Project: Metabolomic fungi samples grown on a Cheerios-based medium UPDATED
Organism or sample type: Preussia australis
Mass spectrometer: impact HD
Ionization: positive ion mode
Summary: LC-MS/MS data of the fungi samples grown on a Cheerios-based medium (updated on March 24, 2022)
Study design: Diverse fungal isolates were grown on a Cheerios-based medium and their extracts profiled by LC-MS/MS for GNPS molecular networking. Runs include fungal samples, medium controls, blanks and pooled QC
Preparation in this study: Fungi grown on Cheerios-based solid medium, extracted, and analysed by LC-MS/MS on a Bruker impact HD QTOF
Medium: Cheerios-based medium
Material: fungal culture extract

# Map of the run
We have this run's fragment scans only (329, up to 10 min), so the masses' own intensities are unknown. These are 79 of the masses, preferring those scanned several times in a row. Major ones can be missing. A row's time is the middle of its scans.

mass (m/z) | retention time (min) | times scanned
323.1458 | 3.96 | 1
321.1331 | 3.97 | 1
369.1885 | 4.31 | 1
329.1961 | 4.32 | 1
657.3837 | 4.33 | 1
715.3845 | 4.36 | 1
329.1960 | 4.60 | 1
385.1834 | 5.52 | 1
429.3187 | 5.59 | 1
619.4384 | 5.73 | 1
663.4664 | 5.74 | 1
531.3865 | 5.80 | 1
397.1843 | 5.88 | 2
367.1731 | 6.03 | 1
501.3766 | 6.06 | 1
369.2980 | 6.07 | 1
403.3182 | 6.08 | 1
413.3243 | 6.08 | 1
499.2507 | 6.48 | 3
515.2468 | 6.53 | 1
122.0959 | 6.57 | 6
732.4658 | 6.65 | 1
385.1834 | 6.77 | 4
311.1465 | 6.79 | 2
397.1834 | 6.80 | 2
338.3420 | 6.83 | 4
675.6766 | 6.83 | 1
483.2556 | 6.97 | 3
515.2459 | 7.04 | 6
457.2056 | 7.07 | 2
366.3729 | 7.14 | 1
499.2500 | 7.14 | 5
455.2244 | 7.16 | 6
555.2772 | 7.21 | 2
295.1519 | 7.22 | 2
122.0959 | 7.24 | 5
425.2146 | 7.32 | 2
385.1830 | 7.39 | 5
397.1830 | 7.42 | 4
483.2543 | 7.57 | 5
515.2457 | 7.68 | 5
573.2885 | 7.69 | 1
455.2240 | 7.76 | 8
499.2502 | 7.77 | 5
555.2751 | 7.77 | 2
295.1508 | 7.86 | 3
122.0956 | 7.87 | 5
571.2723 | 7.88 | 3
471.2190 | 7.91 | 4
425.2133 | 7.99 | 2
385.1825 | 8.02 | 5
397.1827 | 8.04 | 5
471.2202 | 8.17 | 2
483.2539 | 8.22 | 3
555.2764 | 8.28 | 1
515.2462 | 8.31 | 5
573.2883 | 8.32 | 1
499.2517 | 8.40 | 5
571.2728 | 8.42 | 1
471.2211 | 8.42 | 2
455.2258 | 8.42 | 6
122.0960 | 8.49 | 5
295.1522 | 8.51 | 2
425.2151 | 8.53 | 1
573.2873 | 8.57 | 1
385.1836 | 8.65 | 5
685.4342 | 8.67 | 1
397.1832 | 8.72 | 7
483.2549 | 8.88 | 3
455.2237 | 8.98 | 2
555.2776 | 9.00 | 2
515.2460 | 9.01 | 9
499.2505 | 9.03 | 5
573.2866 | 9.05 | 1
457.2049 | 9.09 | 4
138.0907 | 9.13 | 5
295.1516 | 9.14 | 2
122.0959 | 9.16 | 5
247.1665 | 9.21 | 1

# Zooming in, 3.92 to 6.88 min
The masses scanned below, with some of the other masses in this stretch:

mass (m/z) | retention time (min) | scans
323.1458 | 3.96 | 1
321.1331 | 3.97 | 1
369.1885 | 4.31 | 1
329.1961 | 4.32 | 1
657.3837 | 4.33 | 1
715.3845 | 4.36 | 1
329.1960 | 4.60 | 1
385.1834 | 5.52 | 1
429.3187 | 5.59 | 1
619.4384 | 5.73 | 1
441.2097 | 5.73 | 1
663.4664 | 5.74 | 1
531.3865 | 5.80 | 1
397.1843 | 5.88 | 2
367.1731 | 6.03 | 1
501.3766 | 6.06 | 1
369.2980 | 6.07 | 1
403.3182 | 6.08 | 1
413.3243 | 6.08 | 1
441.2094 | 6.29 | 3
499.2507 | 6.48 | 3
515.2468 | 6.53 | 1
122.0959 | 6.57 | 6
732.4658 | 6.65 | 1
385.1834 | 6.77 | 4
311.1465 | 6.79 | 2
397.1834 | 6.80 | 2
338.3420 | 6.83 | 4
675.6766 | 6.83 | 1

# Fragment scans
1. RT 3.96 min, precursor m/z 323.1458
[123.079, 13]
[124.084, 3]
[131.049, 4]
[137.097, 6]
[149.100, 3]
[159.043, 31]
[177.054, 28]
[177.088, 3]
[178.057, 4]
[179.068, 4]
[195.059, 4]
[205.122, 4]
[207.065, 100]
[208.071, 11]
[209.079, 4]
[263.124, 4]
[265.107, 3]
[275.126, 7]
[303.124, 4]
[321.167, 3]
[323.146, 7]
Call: Best ion formula, uncertain: C17H23O6+.
Chance of each structure for C17H22O6 [M+H]+: Mycophendic acid, COc1c(C)c2c(c(O)c1CCC(C)CCC(=O)O)C(=O)OC2: 6% | COc1c(C)c2c(c(O)c1CCCCCCC(=O)O)C(=O)OC2: 4% | COc1c(C)c2c(c(O)c1CC=C(C)CCC(O)O)C(=O)OC2: 3% | other: 87%
Peak assignments: 323.146: precursor | 275.126: C16H19O4+ (CH4O2 lost) | 207.065: C11H11O4+ (C6H12O2 lost) | 177.054: C10H9O3+ (C7H14O3 lost) | 159.043: C10H7O2+ (C7H16O4 lost) | 123.079: C8H11O+

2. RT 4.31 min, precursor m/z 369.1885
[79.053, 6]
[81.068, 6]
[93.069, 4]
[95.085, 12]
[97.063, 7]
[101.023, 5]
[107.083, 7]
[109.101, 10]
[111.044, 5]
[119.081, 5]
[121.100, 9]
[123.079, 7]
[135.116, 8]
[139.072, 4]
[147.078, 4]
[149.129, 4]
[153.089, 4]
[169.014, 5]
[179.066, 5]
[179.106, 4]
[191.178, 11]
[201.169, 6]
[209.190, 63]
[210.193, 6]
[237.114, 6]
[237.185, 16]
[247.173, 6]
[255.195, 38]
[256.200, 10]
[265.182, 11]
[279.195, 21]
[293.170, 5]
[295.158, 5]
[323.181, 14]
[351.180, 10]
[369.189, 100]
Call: [M+Na]+ of C17H30O7; a weak lead is 3-Hydroxytetradecane-1,3,4-tricarboxylate, CCCCCCCCCCC(C(=O)O)C(O)(CCC(=O)O)C(=O)O or something close to it.
Chance of each structure for C17H30O7 [M+Na]+: 3-Hydroxytetradecane-1,3,4-tricarboxylate, CCCCCCCCCCC(C(=O)O)C(O)(CCC(=O)O)C(=O)O: 36% | 2-hydroxytetradecane-1,2,3-tricarboxylic acid, CCCCCCCCCCCC(C(=O)O)C(O)(CC(=O)O)C(=O)O: 12% | other: 52%
Peak assignments: 369.189: precursor | 351.180: C17H28NaO6+ (H2O lost) | 323.181: C16H28NaO5+ (CH2O2 lost) | 293.170: C15H26NaO4+ (C2H4O3 lost) | 255.195: C15H27O3+ (C2H3NaO4 lost) | 237.185: C15H25O2+ (C2H5NaO5 lost) | 209.190: C14H25O+ (C3H5NaO6 lost) | 191.178: C14H23+ (C3H7NaO7 lost) | 179.106: C11H15O2+ | 153.089: C7H14NaO2+ | 147.078: C8H12NaO+ | 139.072: C6H12NaO2+ | 135.116: C10H15+ | 123.079: C8H11O+ | 111.044: C6H7O2+ | 109.101: C8H13+ | 101.023: C4H5O3+ | 97.063: C4H10NaO+ | 95.085: C7H11+ | 93.069: C7H9+ | 79.053: C6H7+

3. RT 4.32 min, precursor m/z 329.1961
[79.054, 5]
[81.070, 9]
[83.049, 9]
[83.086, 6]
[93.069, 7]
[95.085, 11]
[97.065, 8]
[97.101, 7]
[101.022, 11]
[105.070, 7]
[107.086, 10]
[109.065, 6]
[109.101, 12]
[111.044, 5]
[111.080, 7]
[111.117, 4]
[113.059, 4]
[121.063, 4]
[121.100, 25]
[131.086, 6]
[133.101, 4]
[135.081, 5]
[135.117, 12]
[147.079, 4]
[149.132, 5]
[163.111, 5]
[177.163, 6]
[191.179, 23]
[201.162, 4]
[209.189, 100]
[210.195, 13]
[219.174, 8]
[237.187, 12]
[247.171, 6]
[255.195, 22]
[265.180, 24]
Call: Appears at about the same time as scan 2, and the two masses fit one molecule, C17H30O7, as [M+Na]+ there and [M+H-H2O]+ here. Without that clue: Tentative: 2-[(1S)-1-carboxyundecyl]-5-oxotetrahydrofuran-2-carboxylic acid (C17H28O6, [M+H]+), CCCCCCCCCCC(C(=O)O)C1(C(=O)O)CCC(=O)O1, or a close isomer. Chain isomers are possible. Belongs to Organic acids and derivatives / Carboxylic acids and derivatives.
Peak assignments: 265.180: C16H25O3+ (CH2O2 + H2O lost) | 255.195: C15H27O3+ (C2H2O3 lost) | 219.174: C15H23O+ (C2H6O5 lost) | 209.189: C14H25O+ (C3H4O5 lost) | 201.162: C15H21+ | 191.179: C14H23+ (C3H6O6 lost) | 135.117: C10H15+ (C7H14O6 lost) | 135.081: C9H11O+ (C8H18O5 lost) | 131.086: C10H11+ | 121.100: C9H13+ | 111.117: C8H15+ | 109.101: C8H13+ | 107.086: C8H11+ | 105.070: C8H9+ | 101.022: C4H5O3+ | 97.065: C6H9O+ | 95.085: C7H11+ | 93.069: C7H9+ | 83.086: C6H11+ | 83.049: C5H7O+ | 81.070: C6H9+ | 79.054: C6H7+

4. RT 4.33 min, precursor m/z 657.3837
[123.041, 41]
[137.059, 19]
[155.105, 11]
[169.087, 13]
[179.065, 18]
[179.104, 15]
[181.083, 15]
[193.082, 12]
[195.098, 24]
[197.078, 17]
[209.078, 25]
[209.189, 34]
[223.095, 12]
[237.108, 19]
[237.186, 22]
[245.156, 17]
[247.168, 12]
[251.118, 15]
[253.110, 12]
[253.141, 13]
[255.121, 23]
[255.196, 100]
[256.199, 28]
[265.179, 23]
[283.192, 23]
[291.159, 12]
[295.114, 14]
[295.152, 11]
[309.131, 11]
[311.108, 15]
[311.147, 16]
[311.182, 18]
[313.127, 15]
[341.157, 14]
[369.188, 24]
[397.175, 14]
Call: The ion is C34H57O12+. This scan alone may not settle the call.
Peak assignments: 369.188: C19H29O7+ | 341.157: C17H25O7+ | 313.127: C15H21O7+ | 311.182: C17H27O5+ | 311.147: C16H23O6+ | 311.108: C22H15O2+ | 309.131: C16H21O6+ | 291.159: C17H23O4+ | 283.192: C16H27O4+ | 265.179: C16H25O3+ | 255.196: C15H27O3+ | 247.168: C16H23O2+ | 237.186: C15H25O2+ | 209.189: C14H25O+ | 169.087: C9H13O3+

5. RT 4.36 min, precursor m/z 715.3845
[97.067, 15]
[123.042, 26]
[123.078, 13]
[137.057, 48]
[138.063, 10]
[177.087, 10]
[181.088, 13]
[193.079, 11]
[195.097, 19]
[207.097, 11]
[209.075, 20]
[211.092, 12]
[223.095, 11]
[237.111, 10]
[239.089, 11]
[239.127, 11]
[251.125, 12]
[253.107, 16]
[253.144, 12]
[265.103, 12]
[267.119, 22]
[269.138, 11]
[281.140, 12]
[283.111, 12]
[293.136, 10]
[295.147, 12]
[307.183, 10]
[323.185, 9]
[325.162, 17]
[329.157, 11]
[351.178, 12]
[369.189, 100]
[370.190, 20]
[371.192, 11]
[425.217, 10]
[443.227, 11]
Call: Comes out with scan 2, and together they fit one molecule, C17H30O7, as [M+Na]+ there and [2M+Na]+ here. That would make the ion C34H60NaO14+.
Peak assignments: 323.185: C18H27O5+ | 281.140: C15H21O5+ | 269.138: C14H21O5+ | 265.103: C12H18NaO5+ | 251.125: C12H20NaO4+ | 239.127: C13H19O4+ | 239.089: C10H16NaO5+ | 211.092: C9H16NaO4+ | 123.078: C6H12NaO+

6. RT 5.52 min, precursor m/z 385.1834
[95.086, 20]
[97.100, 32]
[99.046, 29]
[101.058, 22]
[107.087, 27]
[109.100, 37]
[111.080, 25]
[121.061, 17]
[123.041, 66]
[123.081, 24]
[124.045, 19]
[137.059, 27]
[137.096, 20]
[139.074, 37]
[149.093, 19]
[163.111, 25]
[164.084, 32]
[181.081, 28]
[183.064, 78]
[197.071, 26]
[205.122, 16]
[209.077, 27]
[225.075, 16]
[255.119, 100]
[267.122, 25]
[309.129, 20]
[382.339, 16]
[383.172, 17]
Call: Best ion formula, uncertain: C19H29O8+.

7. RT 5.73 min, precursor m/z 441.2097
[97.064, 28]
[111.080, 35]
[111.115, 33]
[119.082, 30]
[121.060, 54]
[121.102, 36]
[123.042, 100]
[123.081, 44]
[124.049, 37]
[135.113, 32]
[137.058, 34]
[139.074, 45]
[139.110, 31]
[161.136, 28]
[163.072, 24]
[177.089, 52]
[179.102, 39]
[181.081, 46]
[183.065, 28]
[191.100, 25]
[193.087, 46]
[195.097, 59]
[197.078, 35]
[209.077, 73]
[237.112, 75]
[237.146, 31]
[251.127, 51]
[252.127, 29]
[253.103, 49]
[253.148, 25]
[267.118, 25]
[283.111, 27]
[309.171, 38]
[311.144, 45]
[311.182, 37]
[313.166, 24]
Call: Best ion formula, uncertain: C22H33O9+. This scan alone may not settle the call. Much of the strong signal is not assigned to this ion.

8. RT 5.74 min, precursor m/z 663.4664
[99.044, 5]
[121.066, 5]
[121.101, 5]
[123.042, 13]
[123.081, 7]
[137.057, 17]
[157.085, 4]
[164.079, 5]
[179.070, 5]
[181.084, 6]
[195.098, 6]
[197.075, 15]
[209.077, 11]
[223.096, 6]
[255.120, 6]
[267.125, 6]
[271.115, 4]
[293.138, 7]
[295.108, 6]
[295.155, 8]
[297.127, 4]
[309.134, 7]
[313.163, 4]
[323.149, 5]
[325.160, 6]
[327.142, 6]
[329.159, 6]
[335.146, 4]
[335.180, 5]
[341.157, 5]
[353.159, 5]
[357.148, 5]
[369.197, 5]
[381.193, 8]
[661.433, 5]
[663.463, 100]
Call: Fragments with one fitting formula: 123.081 C8H11O+, 121.101 C9H13+. No formula scored well. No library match.

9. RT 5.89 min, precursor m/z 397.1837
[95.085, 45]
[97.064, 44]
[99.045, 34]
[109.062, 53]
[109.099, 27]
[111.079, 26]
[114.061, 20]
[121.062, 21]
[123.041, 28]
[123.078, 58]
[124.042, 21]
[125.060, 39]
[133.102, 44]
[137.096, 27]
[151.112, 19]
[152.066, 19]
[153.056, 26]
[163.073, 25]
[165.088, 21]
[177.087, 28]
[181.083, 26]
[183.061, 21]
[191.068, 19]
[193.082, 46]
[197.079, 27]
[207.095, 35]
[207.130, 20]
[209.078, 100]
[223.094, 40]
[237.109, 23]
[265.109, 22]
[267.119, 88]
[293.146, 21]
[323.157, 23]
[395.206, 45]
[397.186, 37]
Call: Best ion formula, uncertain: C18H30NaO8+. This spectrum alone may not be enough to confirm it.
Peak assignments: 397.186: precursor | 191.068: C9H12NaO3+ | 165.088: C8H14NaO2+ | 151.112: C10H15O+ | 137.096: C9H13O+ | 125.060: C7H9O2+ | 123.078: C6H12NaO+ | 111.079: C5H12NaO+ | 109.062: C5H10NaO+ | 99.045: C5H7O2+ | 97.064: C6H9O+ | 95.085: C7H11+

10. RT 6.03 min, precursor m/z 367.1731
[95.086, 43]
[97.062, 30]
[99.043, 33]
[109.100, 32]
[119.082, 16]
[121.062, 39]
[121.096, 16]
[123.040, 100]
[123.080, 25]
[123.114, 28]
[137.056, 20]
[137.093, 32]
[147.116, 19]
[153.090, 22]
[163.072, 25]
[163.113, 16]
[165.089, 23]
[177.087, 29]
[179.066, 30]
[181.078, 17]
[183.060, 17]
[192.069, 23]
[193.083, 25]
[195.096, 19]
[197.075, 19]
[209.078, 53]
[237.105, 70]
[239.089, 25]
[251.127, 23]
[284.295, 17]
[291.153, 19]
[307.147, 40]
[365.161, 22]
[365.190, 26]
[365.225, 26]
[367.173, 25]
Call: Best ion formula, uncertain: C17H28NaO7+. This spectrum alone may not be enough to confirm it.
Peak assignments: 367.173: precursor | 251.127: C14H19O4+ | 165.089: C8H14NaO2+ | 153.090: C9H13O2+ | 147.116: C11H15+ | 137.093: C7H14NaO+ | 123.080: C8H11O+ | 109.100: C8H13+ | 99.043: C3H8NaO2+ | 97.062: C4H10NaO+ | 95.086: C7H11+

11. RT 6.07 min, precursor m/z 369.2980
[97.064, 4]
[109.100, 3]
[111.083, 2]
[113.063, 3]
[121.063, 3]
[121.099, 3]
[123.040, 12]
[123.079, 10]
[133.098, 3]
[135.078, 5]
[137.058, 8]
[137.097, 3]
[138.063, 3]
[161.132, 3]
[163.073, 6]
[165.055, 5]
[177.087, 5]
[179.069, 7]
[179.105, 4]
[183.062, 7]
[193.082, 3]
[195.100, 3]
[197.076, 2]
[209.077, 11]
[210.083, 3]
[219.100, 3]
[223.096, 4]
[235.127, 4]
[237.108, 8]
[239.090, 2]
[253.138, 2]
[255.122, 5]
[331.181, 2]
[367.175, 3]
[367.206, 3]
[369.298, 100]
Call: Fragments with one fitting formula: 161.132 C12H17+, 137.097 C9H13O+. No formula scored well. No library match.

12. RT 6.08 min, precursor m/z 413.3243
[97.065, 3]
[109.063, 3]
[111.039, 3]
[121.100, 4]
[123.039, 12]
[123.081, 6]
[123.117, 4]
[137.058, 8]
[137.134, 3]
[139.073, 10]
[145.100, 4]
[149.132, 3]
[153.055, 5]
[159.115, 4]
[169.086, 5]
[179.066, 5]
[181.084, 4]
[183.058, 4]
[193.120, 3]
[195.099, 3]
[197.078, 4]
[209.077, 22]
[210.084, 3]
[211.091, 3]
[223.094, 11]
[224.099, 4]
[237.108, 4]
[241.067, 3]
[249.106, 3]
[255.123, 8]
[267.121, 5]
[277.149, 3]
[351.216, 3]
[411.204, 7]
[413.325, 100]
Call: Fragments with one fitting formula: 153.055 C8H9O3+, 149.132 C11H17+, 123.117 C9H15+. No formula scored well. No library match.

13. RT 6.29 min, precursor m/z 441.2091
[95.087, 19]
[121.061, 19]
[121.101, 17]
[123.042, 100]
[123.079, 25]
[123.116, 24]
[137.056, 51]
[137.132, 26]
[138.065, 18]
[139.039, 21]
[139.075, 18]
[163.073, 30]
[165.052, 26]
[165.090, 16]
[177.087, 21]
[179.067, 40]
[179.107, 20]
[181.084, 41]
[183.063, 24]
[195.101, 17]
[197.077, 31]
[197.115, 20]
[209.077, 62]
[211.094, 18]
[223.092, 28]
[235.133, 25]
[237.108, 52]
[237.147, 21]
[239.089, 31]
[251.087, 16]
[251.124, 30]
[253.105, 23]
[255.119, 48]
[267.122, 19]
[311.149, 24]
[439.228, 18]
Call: Likely formula C20H34O9 ([M+Na]+, ion C20H34NaO9+). This scan alone may not settle the call.
Peak assignments: 311.149: C16H23O6+ | 251.124: C12H20NaO4+ (C8H14O5 lost) | 251.087: C11H16NaO5+ (C9H18O4 lost) | 239.089: C10H16NaO5+ | 211.094: C9H16NaO4+ | 197.115: C9H18NaO3+ | 179.107: C11H15O2+ | 165.090: C10H13O2+ | 139.075: C8H11O2+ | 139.039: C7H7O3+ | 137.132: C10H17+ | 123.116: C9H15+ | 123.079: C8H11O+ | 121.101: C9H13+

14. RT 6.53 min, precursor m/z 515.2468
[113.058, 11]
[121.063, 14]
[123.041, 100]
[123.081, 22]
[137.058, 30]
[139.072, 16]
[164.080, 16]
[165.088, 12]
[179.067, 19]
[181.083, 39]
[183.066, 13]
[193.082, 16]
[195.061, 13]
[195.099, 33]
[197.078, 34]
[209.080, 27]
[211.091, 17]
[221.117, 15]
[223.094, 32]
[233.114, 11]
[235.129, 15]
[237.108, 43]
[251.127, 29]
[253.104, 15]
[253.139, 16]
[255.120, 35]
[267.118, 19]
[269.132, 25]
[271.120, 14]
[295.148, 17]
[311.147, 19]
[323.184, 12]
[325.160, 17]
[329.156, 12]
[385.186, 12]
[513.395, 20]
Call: Best ion formula, uncertain: C21H35N6O9+. This spectrum alone may not be enough to confirm it.
Peak assignments: 271.120: C14H15N4O2+ | 221.117: C13H17O3+ | 211.091: C6H15N2O6+ | 123.081: C8H11O+

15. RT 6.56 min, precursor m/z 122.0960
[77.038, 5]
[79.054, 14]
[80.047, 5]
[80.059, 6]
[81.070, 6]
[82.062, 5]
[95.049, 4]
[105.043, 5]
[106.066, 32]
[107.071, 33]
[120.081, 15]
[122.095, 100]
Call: Likely formula C8H11N ([M+H]+, ion C8H12N+).

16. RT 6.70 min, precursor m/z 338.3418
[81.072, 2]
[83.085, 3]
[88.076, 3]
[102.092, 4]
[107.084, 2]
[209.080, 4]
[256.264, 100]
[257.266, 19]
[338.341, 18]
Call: Likely N-cyclohexylhexadecanamide, CCCCCCCCCCCCCCCC(=O)NC1CCCCC1 or a close isomer (C22H43NO, [M+H]+). Class: Fatty Acyls.
Peak assignments: 338.341: precursor | 256.264: C16H34NO+ (C6H10 lost) | 102.092: C5H12NO+

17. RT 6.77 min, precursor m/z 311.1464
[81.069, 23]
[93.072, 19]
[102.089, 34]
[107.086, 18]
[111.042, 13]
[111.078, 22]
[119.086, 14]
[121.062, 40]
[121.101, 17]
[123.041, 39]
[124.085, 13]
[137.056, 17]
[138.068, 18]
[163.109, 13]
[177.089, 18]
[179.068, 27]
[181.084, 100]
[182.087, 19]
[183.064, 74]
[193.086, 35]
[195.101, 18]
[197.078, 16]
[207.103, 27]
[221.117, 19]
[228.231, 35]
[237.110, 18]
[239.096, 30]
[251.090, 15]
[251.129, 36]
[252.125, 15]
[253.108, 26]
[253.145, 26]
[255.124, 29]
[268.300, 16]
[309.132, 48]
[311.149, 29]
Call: Best ion formula, uncertain: C14H24NaO6+. This scan alone may not settle the call.
Peak assignments: 311.149: precursor | 251.129: C14H19O4+ | 251.090: C11H16NaO5+ (C3H8O lost) | 221.117: C13H17O3+ | 163.109: C9H16NaO+ (C5H8O5 lost) | 138.068: C8H10O2+• | 121.101: C9H13+ (C5H11NaO6 lost) | 119.086: C9H11+ | 111.078: C5H12NaO+ | 111.042: C4H8NaO2+ | 107.086: C8H11+ | 81.069: C6H9+

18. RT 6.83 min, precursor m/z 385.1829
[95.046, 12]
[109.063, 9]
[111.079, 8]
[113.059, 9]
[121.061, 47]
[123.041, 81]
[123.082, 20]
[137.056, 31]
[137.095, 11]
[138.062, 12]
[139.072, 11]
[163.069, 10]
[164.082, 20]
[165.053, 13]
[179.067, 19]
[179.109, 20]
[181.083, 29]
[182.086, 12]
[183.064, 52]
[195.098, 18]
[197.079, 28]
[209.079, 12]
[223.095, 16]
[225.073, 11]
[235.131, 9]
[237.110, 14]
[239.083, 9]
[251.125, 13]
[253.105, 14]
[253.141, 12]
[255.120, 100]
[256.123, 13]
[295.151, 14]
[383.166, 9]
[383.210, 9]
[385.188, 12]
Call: Best ion formula, uncertain: C17H30NaO8+.
Peak assignments: 225.073: C9H14NaO5+ (C8H16O3 lost) | 164.082: C10H12O2+• | 139.072: C6H12NaO2+ | 137.095: C9H13O+ | 113.059: C6H9O2+ | 111.079: C5H12NaO+ | 109.063: C5H10NaO+ | 95.046: C4H8NaO+

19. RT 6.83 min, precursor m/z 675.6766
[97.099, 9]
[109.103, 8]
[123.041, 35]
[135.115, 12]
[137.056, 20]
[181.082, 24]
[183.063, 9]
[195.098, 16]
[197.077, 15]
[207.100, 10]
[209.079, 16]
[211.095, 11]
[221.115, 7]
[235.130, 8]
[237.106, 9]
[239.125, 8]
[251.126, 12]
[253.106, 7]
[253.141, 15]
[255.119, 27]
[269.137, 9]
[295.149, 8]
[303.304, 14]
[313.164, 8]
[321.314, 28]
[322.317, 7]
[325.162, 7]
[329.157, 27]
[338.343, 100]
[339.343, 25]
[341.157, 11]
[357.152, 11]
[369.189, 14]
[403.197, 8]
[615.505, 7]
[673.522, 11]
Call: Comes out with scan 16, and the two masses fit one molecule, C22H43NO, as [M+H]+ there and [2M+H]+ here. The ion is then C44H87N2O2+.

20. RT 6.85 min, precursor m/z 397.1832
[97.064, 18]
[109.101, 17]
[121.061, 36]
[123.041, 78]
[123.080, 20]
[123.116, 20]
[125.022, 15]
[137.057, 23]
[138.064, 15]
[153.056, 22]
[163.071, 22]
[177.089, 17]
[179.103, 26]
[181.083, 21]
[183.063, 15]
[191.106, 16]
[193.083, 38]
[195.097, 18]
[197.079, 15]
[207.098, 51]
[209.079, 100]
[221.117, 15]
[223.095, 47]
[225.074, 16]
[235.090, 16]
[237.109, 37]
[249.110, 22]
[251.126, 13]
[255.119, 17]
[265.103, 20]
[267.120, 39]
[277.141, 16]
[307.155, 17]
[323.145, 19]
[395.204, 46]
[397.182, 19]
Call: Likely formula C18H30O8 ([M+Na]+, ion C18H30NaO8+). This scan alone may not settle the call.
Peak assignments: 397.182: precursor | 323.145: C15H24NaO6+ (C3H6O2 lost) | 307.155: C17H23O5+ | 265.103: C12H18NaO5+ (C6H12O3 lost) | 251.126: C12H20NaO4+ (C6H10O4 lost) | 249.110: C12H18NaO4+ (C6H12O4 lost) | 221.117: C13H17O3+ | 191.106: C12H15O2+ | 179.103: C9H16NaO2+ | 125.022: C4H6NaO3+ | 123.116: C9H15+ | 123.080: C8H11O+ | 109.101: C8H13+ | 97.064: C6H9O+

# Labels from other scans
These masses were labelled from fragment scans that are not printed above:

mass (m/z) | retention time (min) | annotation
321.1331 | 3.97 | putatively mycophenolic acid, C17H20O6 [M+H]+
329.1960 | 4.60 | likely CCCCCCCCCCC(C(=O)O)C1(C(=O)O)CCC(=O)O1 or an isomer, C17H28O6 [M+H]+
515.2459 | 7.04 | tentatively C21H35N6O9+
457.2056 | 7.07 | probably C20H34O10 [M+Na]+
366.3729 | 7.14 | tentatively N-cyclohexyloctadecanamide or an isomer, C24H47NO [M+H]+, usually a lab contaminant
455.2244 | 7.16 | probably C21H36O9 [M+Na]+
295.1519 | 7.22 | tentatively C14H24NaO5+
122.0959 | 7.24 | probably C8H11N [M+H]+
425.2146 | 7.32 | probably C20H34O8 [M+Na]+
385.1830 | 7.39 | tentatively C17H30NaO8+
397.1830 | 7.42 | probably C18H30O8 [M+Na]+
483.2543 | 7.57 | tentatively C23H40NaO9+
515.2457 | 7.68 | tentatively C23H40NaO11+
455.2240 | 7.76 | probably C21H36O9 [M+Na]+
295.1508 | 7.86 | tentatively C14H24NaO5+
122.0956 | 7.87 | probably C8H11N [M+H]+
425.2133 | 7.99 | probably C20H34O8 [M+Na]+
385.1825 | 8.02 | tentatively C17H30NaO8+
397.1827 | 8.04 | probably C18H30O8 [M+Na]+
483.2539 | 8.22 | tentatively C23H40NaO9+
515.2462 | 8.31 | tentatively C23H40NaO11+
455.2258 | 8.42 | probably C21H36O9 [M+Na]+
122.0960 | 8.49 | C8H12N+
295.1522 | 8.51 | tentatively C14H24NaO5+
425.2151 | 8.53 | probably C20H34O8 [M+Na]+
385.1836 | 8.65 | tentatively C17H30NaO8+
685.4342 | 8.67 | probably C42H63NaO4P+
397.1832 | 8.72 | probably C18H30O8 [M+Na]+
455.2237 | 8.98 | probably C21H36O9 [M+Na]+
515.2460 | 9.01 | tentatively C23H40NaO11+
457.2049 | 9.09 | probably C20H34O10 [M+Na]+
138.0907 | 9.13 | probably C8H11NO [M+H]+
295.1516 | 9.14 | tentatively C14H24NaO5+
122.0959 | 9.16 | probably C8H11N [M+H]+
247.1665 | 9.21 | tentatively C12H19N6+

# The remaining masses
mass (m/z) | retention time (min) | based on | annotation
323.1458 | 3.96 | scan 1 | tentatively C17H23O6+
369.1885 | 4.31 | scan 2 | tentatively 3-Hydroxytetradecane-1,3,4-tricarboxylate or an isomer, C17H30O7 [M+Na]+
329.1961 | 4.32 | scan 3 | tentatively 2-[(1S)-1-carboxyundecyl]-5-oxotetrahydrofuran-2-carboxylic acid or an isomer, C17H28O6 [M+H]+
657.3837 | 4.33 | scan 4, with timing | probably [2M+H]+ of the molecule that gives 329.1961 (C17H28O6)
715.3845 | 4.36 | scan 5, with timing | probably [2M+Na]+ of the molecule that gives 369.1885 (tentatively 3-Hydroxytetradecane-1,3,4-tricarboxylate or an isomer)
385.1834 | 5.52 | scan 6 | tentatively C19H29O8+
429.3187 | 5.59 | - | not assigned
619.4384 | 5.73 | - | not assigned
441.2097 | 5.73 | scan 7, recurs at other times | tentatively C22H33O9+ (the spectrum may be mixed) (perhaps background, or a peak's tail)
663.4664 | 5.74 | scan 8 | not assigned
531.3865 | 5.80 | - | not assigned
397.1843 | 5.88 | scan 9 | tentatively C18H30NaO8+
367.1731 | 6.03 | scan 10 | tentatively C17H28NaO7+
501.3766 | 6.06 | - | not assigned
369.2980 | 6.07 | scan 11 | not assigned
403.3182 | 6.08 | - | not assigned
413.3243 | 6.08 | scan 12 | not assigned
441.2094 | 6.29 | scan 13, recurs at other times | probably C20H34O9 [M+Na]+ (perhaps background, or a peak's tail)
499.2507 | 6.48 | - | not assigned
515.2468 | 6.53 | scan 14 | tentatively C21H35N6O9+
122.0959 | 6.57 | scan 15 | probably C8H11N [M+H]+
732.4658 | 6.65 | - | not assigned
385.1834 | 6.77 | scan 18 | tentatively C17H30NaO8+
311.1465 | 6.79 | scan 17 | tentatively C14H24NaO6+
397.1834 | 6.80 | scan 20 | probably C18H30O8 [M+Na]+
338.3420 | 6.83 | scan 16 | likely N-cyclohexylhexadecanamide or an isomer, C22H43NO [M+H]+, usually a lab contaminant
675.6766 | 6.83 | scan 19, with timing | probably [2M+H]+ of the molecule that gives 338.3420 (likely N-cyclohexylhexadecanamide or an isomer), usually a lab contaminant
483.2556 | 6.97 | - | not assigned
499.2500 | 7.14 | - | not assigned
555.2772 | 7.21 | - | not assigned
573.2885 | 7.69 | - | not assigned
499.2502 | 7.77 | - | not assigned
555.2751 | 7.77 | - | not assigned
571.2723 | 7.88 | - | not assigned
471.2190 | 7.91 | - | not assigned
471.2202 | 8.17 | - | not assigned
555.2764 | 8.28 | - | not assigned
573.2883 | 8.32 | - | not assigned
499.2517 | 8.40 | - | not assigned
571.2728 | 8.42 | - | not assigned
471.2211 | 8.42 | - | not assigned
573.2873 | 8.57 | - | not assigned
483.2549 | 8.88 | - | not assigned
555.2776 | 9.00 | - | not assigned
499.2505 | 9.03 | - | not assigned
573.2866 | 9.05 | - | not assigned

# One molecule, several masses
- At 4.31 min, 2 masses probably come from one molecule, tentatively 3-Hydroxytetradecane-1,3,4-tricarboxylate or an isomer (C17H30O7): 369.1885 [M+Na]+ and 715.3845 [2M+Na]+.
- At 4.32 min, 2 masses probably come from one molecule, tentatively 2-[(1S)-1-carboxyundecyl]-5-oxotetrahydrofuran-2-carboxylic acid or an isomer (C17H28O6): 329.1961 [M+H]+ and 657.3837 [2M+H]+.
- At 6.83 min, 2 masses probably come from one molecule, likely N-cyclohexylhexadecanamide or an isomer (C22H43NO), usually a lab contaminant: 338.3420 [M+H]+ and 675.6766 [2M+H]+.